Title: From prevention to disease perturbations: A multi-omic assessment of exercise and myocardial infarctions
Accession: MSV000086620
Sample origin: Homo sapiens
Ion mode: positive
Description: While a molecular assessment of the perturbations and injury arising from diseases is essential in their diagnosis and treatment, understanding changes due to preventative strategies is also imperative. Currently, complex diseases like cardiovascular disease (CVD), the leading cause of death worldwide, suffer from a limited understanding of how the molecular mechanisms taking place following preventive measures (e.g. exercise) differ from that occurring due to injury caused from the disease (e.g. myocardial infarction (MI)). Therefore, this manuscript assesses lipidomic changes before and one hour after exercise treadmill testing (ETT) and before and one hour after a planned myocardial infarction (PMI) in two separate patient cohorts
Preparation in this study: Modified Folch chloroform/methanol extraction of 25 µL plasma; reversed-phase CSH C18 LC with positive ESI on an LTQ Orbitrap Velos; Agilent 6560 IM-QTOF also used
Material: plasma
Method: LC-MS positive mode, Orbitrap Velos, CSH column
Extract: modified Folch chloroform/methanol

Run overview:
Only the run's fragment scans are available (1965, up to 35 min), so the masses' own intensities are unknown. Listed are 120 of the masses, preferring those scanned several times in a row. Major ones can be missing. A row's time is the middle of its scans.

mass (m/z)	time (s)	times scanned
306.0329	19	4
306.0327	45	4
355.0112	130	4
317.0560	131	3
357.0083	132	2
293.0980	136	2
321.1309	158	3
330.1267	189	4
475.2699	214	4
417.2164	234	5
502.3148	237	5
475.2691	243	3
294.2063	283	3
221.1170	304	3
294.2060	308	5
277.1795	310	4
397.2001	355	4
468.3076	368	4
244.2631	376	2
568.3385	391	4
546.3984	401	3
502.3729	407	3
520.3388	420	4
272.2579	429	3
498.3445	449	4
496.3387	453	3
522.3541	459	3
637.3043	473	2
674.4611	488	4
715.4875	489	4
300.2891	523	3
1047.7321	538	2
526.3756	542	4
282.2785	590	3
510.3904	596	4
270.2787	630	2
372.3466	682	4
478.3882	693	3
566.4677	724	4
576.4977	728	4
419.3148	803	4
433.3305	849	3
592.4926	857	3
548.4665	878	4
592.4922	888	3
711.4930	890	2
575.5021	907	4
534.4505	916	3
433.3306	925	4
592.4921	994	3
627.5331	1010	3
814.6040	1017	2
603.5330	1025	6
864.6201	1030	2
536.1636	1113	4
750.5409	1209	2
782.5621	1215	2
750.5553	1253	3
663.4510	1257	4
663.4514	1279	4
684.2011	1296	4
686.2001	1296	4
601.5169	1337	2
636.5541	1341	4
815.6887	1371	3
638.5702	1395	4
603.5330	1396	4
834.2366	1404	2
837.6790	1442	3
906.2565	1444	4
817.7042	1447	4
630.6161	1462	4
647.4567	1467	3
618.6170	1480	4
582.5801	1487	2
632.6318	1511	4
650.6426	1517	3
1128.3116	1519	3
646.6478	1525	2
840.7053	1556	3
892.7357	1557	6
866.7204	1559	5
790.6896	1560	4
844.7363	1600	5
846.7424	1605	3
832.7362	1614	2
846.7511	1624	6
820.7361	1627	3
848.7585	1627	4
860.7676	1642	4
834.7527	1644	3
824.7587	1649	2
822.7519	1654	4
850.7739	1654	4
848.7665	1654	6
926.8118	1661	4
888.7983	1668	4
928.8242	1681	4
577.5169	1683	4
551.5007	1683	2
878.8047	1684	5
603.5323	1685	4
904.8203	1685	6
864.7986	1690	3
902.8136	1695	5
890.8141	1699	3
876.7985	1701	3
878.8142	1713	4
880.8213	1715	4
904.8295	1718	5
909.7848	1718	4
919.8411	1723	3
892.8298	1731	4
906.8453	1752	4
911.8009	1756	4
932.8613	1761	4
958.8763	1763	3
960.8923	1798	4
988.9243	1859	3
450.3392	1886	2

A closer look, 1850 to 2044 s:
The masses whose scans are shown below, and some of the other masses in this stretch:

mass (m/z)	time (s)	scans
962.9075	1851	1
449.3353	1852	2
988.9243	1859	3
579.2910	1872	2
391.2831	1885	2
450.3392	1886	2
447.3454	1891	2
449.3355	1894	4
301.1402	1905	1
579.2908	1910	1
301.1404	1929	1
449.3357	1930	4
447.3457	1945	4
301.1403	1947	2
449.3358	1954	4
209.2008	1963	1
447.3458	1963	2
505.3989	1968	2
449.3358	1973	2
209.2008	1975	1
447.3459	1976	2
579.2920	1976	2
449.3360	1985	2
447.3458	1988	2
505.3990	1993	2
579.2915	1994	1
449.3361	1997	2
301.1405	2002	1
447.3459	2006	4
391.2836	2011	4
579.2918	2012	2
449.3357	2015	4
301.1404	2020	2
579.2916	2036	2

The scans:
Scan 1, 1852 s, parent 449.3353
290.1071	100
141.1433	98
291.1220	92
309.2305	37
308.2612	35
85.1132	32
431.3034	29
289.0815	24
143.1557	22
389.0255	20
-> Ion formula probably C26H45N2O4+. A better scan would help confirm this. Some main peaks are unassigned, so the spectrum may be mixed.

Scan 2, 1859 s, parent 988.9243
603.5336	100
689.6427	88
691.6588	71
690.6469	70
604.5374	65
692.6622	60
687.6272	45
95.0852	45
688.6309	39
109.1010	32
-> Level 3: TG 60:2 | C63H118O6 | [M+NH4]+. Only the total of carbons and double bonds is known.
Peak assignments: m/z 95.0852 C7H11+ | m/z 109.1010 C8H13+ | m/z 603.5336 C39H71O4+ | m/z 687.6272 C45H83O4+ | m/z 689.6427 C45H85O4+ | m/z 691.6588 C45H87O4+

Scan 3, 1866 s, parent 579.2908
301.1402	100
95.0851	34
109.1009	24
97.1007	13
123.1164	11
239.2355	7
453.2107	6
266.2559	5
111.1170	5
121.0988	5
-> Ion formula probably C32H44NaO8+. Estimated probability 0.59.
Peak assignments: m/z 95.0851 C7H11+ | m/z 97.1007 C7H13+ | m/z 109.1009 C8H13+ | m/z 111.1170 C8H15+ | m/z 123.1164 C9H15+ | m/z 301.1402 C16H22NaO4+

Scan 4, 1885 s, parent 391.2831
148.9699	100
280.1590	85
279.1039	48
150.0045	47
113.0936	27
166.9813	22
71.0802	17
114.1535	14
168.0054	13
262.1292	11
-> Ion formula probably C24H39O4+. A better scan would help confirm this. Some main peaks are unassigned, so the spectrum may be mixed.

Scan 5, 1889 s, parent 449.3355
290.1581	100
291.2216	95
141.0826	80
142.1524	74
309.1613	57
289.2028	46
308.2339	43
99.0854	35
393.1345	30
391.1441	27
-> Ion formula probably C26H45N2O4+. A better scan would help confirm this. Some main peaks are unassigned, so the spectrum may be mixed.

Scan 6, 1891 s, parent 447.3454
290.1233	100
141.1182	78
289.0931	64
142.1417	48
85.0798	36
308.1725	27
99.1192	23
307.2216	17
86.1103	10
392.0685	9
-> Ion formula probably C28H47O4+. A better scan would help confirm this. Some main peaks are unassigned, so the spectrum may be mixed.

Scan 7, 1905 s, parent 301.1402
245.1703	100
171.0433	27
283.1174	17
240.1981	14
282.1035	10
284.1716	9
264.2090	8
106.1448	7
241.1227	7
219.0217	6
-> Ion formula probably C16H22NaO4+. A better scan would help confirm this.

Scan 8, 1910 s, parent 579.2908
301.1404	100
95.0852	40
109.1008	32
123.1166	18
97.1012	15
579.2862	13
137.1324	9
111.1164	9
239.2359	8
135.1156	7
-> Ion formula probably C32H44NaO8+. Estimated probability 0.59.
Peak assignments: m/z 95.0852 C7H11+ | m/z 97.1012 C7H13+ | m/z 109.1008 C8H13+ | m/z 111.1164 C8H15+ | m/z 123.1166 C9H15+ | m/z 137.1324 C10H17+ | m/z 239.2359 C16H31O+ | m/z 301.1404 C16H22NaO4+ | m/z 579.2862 C32H44NaO8+ (precursor)

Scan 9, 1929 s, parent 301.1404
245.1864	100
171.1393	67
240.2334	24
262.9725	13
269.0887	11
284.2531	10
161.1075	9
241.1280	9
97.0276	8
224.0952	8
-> Ion formula probably C16H22NaO4+. A better scan would help confirm this.

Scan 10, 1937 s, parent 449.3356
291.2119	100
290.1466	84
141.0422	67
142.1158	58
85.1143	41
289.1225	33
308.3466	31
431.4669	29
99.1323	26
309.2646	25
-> Ion formula probably C26H45N2O4+. A better scan would help confirm this. Some main peaks are unassigned, so the spectrum may be mixed.

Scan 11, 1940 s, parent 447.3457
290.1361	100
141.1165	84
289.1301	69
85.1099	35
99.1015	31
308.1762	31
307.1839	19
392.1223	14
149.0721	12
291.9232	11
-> Ion formula probably C28H47O4+. Some main peaks are unassigned, so the spectrum may be mixed.

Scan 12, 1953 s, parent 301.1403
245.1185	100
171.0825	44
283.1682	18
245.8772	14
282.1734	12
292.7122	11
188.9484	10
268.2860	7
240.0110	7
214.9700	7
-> Ion formula probably C16H22NaO4+. A better scan would help confirm this.

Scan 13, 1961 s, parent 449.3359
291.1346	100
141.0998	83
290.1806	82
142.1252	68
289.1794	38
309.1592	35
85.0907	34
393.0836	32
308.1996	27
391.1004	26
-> Ion formula probably C26H45N2O4+. A better scan would help confirm this. Some main peaks are unassigned, so the spectrum may be mixed.

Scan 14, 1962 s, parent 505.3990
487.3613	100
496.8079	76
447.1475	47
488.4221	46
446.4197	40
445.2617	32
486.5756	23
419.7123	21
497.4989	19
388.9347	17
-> Ion formula probably C30H53N2O4+. A better scan would help confirm this. Some main peaks are unassigned, so the spectrum may be mixed.

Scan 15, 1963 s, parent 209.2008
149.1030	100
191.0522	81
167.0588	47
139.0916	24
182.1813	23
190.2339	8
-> Likely siloxane background ion. A better scan would help confirm this. Estimated probability 0.93.

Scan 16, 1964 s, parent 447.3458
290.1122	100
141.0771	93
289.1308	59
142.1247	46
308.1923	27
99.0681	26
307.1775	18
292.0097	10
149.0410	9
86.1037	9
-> Ion formula probably C28H47O4+. A better scan would help confirm this. Some main peaks are unassigned, so the spectrum may be mixed.

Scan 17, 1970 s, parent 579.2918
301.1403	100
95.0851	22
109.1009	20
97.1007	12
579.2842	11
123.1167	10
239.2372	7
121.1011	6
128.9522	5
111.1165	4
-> Ion formula probably C32H44NaO8+. Estimated probability 0.59.
Peak assignments: m/z 95.0851 C7H11+ | m/z 97.1007 C7H13+ | m/z 109.1009 C8H13+ | m/z 111.1165 C8H15+ | m/z 121.1011 C9H13+ | m/z 123.1167 C9H15+ | m/z 239.2372 C16H31O+ | m/z 301.1403 C16H22NaO4+

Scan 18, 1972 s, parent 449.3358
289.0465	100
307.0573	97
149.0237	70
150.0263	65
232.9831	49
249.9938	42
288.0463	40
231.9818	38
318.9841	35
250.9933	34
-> Ion formula probably C26H45N2O4+. A better scan would help confirm this.

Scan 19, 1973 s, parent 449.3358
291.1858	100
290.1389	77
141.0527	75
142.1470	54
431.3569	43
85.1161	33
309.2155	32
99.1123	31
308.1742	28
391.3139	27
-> Ion formula probably C26H45N2O4+. A better scan would help confirm this. Some main peaks are unassigned, so the spectrum may be mixed.

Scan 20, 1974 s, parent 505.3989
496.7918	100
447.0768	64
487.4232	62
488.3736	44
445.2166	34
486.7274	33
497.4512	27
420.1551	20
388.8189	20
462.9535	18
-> Ion formula probably C30H53N2O4+. A better scan would help confirm this. Some main peaks are unassigned, so the spectrum may be mixed.

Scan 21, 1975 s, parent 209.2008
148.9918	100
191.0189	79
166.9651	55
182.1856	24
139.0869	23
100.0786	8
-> Likely siloxane background ion. A better scan would help confirm this. Estimated probability 0.93.

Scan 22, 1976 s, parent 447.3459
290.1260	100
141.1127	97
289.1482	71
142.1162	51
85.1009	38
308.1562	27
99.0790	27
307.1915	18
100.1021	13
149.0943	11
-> Ion formula probably C28H47O4+. Some main peaks are unassigned, so the spectrum may be mixed.

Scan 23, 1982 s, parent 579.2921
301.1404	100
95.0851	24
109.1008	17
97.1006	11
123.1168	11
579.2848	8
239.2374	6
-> Ion formula probably C32H44NaO8+. Estimated probability 0.59.
Peak assignments: m/z 95.0851 C7H11+ | m/z 97.1006 C7H13+ | m/z 109.1008 C8H13+ | m/z 123.1168 C9H15+ | m/z 239.2374 C16H31O+ | m/z 301.1404 C16H22NaO4+

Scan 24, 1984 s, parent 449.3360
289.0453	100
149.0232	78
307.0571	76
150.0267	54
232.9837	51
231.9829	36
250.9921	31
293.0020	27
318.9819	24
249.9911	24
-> Ion formula probably C26H45N2O4+. A better scan would help confirm this.

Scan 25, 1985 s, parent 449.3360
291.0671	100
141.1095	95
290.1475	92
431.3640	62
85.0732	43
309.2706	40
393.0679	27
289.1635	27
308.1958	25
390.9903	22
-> Ion formula probably C26H45N2O4+. A better scan would help confirm this. Some main peaks are unassigned, so the spectrum may be mixed.

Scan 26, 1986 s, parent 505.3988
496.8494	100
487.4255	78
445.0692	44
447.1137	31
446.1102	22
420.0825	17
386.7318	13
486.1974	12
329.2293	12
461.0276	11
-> Ion formula probably C30H53N2O4+. A better scan would help confirm this. Some main peaks are unassigned, so the spectrum may be mixed.

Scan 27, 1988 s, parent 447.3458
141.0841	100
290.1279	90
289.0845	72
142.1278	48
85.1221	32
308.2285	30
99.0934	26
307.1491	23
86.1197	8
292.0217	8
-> Ion formula probably C28H47O4+. A better scan would help confirm this. Some main peaks are unassigned, so the spectrum may be mixed.

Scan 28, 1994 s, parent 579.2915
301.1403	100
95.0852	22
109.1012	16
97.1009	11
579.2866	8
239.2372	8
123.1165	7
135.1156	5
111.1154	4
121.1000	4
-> Ion formula probably C32H44NaO8+. Estimated probability 0.59.
Peak assignments: m/z 95.0852 C7H11+ | m/z 97.1009 C7H13+ | m/z 109.1012 C8H13+ | m/z 123.1165 C9H15+ | m/z 239.2372 C16H31O+ | m/z 301.1403 C16H22NaO4+ | m/z 579.2866 C32H44NaO8+ (precursor)

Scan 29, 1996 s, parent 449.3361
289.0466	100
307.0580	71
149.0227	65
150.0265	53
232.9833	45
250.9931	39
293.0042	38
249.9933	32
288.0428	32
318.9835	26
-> Ion formula probably C26H45N2O4+. A better scan would help confirm this.

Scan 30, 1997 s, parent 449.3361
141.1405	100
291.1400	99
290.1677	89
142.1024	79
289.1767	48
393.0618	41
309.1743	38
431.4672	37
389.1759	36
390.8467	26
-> Ion formula probably C26H45N2O4+. A better scan would help confirm this. Some main peaks are unassigned, so the spectrum may be mixed.

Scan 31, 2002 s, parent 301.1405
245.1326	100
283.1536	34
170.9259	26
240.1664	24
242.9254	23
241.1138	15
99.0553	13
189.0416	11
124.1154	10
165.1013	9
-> Ion formula probably C16H22NaO4+. A better scan would help confirm this.

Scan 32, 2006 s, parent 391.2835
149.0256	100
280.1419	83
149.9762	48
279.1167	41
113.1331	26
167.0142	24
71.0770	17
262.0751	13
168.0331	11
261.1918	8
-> Ion formula probably C24H39O4+. Some main peaks are unassigned, so the spectrum may be mixed.

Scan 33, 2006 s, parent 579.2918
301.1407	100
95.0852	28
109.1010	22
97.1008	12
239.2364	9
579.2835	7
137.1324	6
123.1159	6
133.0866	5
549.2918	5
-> Ion formula probably C32H44NaO8+. Estimated probability 0.59.
Peak assignments: m/z 95.0852 C7H11+ | m/z 97.1008 C7H13+ | m/z 109.1010 C8H13+ | m/z 123.1159 C9H15+ | m/z 137.1324 C10H17+ | m/z 239.2364 C16H31O+ | m/z 301.1407 C16H22NaO4+

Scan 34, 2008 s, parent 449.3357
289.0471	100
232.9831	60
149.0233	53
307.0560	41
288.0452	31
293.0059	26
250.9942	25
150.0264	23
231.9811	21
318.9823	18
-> Ion formula probably C26H45N2O4+. A better scan would help confirm this.

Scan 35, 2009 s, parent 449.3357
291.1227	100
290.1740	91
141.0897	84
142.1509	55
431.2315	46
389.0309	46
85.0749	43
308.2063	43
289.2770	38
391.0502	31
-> Ion formula probably C26H45N2O4+. A better scan would help confirm this. Some main peaks are unassigned, so the spectrum may be mixed.

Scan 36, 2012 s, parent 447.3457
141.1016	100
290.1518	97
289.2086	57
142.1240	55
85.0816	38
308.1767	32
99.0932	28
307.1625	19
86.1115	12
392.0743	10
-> Ion formula probably C28H47O4+. A better scan would help confirm this. Some main peaks are unassigned, so the spectrum may be mixed.

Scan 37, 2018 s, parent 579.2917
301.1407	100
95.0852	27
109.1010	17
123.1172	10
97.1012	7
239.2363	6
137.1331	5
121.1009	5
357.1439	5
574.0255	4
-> Ion formula probably C32H44NaO8+. Estimated probability 0.59.
Peak assignments: m/z 95.0852 C7H11+ | m/z 97.1012 C7H13+ | m/z 109.1010 C8H13+ | m/z 121.1009 C9H13+ | m/z 123.1172 C9H15+ | m/z 137.1331 C10H17+ | m/z 239.2363 C16H31O+ | m/z 301.1407 C16H22NaO4+

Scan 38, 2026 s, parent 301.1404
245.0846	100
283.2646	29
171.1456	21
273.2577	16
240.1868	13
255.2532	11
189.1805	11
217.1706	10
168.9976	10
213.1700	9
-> Ion C16H22NaO4+, likely [M+Na]+ of C16H22O4; structure open.

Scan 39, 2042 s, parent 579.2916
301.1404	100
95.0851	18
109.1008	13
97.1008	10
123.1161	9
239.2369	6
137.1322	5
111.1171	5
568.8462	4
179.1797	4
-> Ion formula probably C32H44NaO8+. Estimated probability 0.59.
Peak assignments: m/z 95.0851 C7H11+ | m/z 97.1008 C7H13+ | m/z 109.1008 C8H13+ | m/z 111.1171 C8H15+ | m/z 123.1161 C9H15+ | m/z 137.1322 C10H17+ | m/z 179.1797 C13H23+ | m/z 239.2369 C16H31O+ | m/z 301.1404 C16H22NaO4+

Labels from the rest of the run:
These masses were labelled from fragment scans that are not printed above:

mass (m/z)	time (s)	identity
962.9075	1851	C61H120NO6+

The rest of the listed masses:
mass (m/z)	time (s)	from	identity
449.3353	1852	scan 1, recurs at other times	tentatively C26H45N2O4+ (the spectrum may be mixed) (perhaps background, or a peak's tail)
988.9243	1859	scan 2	TG 60:2, C63H118O6 [M+NH4]+
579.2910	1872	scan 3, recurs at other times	tentatively C32H44NaO8+ (perhaps background, or a peak's tail)
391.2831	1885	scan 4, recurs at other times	tentatively C24H39O4+ (the spectrum may be mixed) (perhaps background, or a peak's tail)
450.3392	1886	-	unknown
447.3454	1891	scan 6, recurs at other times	tentatively C28H47O4+ (the spectrum may be mixed) (perhaps background, or a peak's tail)
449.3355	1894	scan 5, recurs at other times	tentatively C26H45N2O4+ (the spectrum may be mixed) (perhaps background, or a peak's tail)
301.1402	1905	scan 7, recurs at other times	tentatively C16H22NaO4+ (perhaps background, or a peak's tail)
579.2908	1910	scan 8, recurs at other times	tentatively C32H44NaO8+ (perhaps background, or a peak's tail)
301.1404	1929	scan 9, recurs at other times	tentatively C16H22NaO4+ (perhaps background, or a peak's tail)
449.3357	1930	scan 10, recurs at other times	tentatively C26H45N2O4+ (the spectrum may be mixed) (perhaps background, or a peak's tail)
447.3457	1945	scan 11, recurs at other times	tentatively C28H47O4+ (the spectrum may be mixed) (perhaps background, or a peak's tail)
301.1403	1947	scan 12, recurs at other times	tentatively C16H22NaO4+ (perhaps background, or a peak's tail)
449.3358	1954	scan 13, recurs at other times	tentatively C26H45N2O4+ (the spectrum may be mixed) (perhaps background, or a peak's tail)
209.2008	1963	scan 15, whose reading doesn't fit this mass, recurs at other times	unknown (perhaps background, or a peak's tail)
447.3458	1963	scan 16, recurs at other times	tentatively C28H47O4+ (the spectrum may be mixed) (perhaps background, or a peak's tail)
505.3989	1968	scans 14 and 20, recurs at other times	tentatively C30H53N2O4+ (the spectrum may be mixed) (perhaps background, or a peak's tail)
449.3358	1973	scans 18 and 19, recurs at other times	tentatively C26H45N2O4+ (perhaps background, or a peak's tail)
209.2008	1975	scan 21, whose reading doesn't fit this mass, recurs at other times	unknown (perhaps background, or a peak's tail)
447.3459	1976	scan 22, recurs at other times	tentatively C28H47O4+ (the spectrum may be mixed) (perhaps background, or a peak's tail)
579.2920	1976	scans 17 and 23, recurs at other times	tentatively C32H44NaO8+ (perhaps background, or a peak's tail)
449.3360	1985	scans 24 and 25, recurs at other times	tentatively C26H45N2O4+ (perhaps background, or a peak's tail)
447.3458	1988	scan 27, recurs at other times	tentatively C28H47O4+ (the spectrum may be mixed) (perhaps background, or a peak's tail)
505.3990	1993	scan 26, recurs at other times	tentatively C30H53N2O4+ (the spectrum may be mixed) (perhaps background, or a peak's tail)
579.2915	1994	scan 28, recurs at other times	tentatively C32H44NaO8+ (perhaps background, or a peak's tail)
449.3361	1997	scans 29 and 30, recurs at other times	tentatively C26H45N2O4+ (perhaps background, or a peak's tail)
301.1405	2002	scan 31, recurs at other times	tentatively C16H22NaO4+ (perhaps background, or a peak's tail)
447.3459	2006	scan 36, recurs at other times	tentatively C28H47O4+ (the spectrum may be mixed) (perhaps background, or a peak's tail)
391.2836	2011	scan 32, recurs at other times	tentatively C24H39O4+ (the spectrum may be mixed) (perhaps background, or a peak's tail)
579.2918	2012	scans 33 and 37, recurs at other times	tentatively C32H44NaO8+ (perhaps background, or a peak's tail)
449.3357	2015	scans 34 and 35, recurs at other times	tentatively C26H45N2O4+ (perhaps background, or a peak's tail)
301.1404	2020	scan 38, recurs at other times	probably C16H22O4 [M+Na]+ (perhaps background, or a peak's tail)
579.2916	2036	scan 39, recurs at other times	tentatively C32H44NaO8+ (perhaps background, or a peak's tail)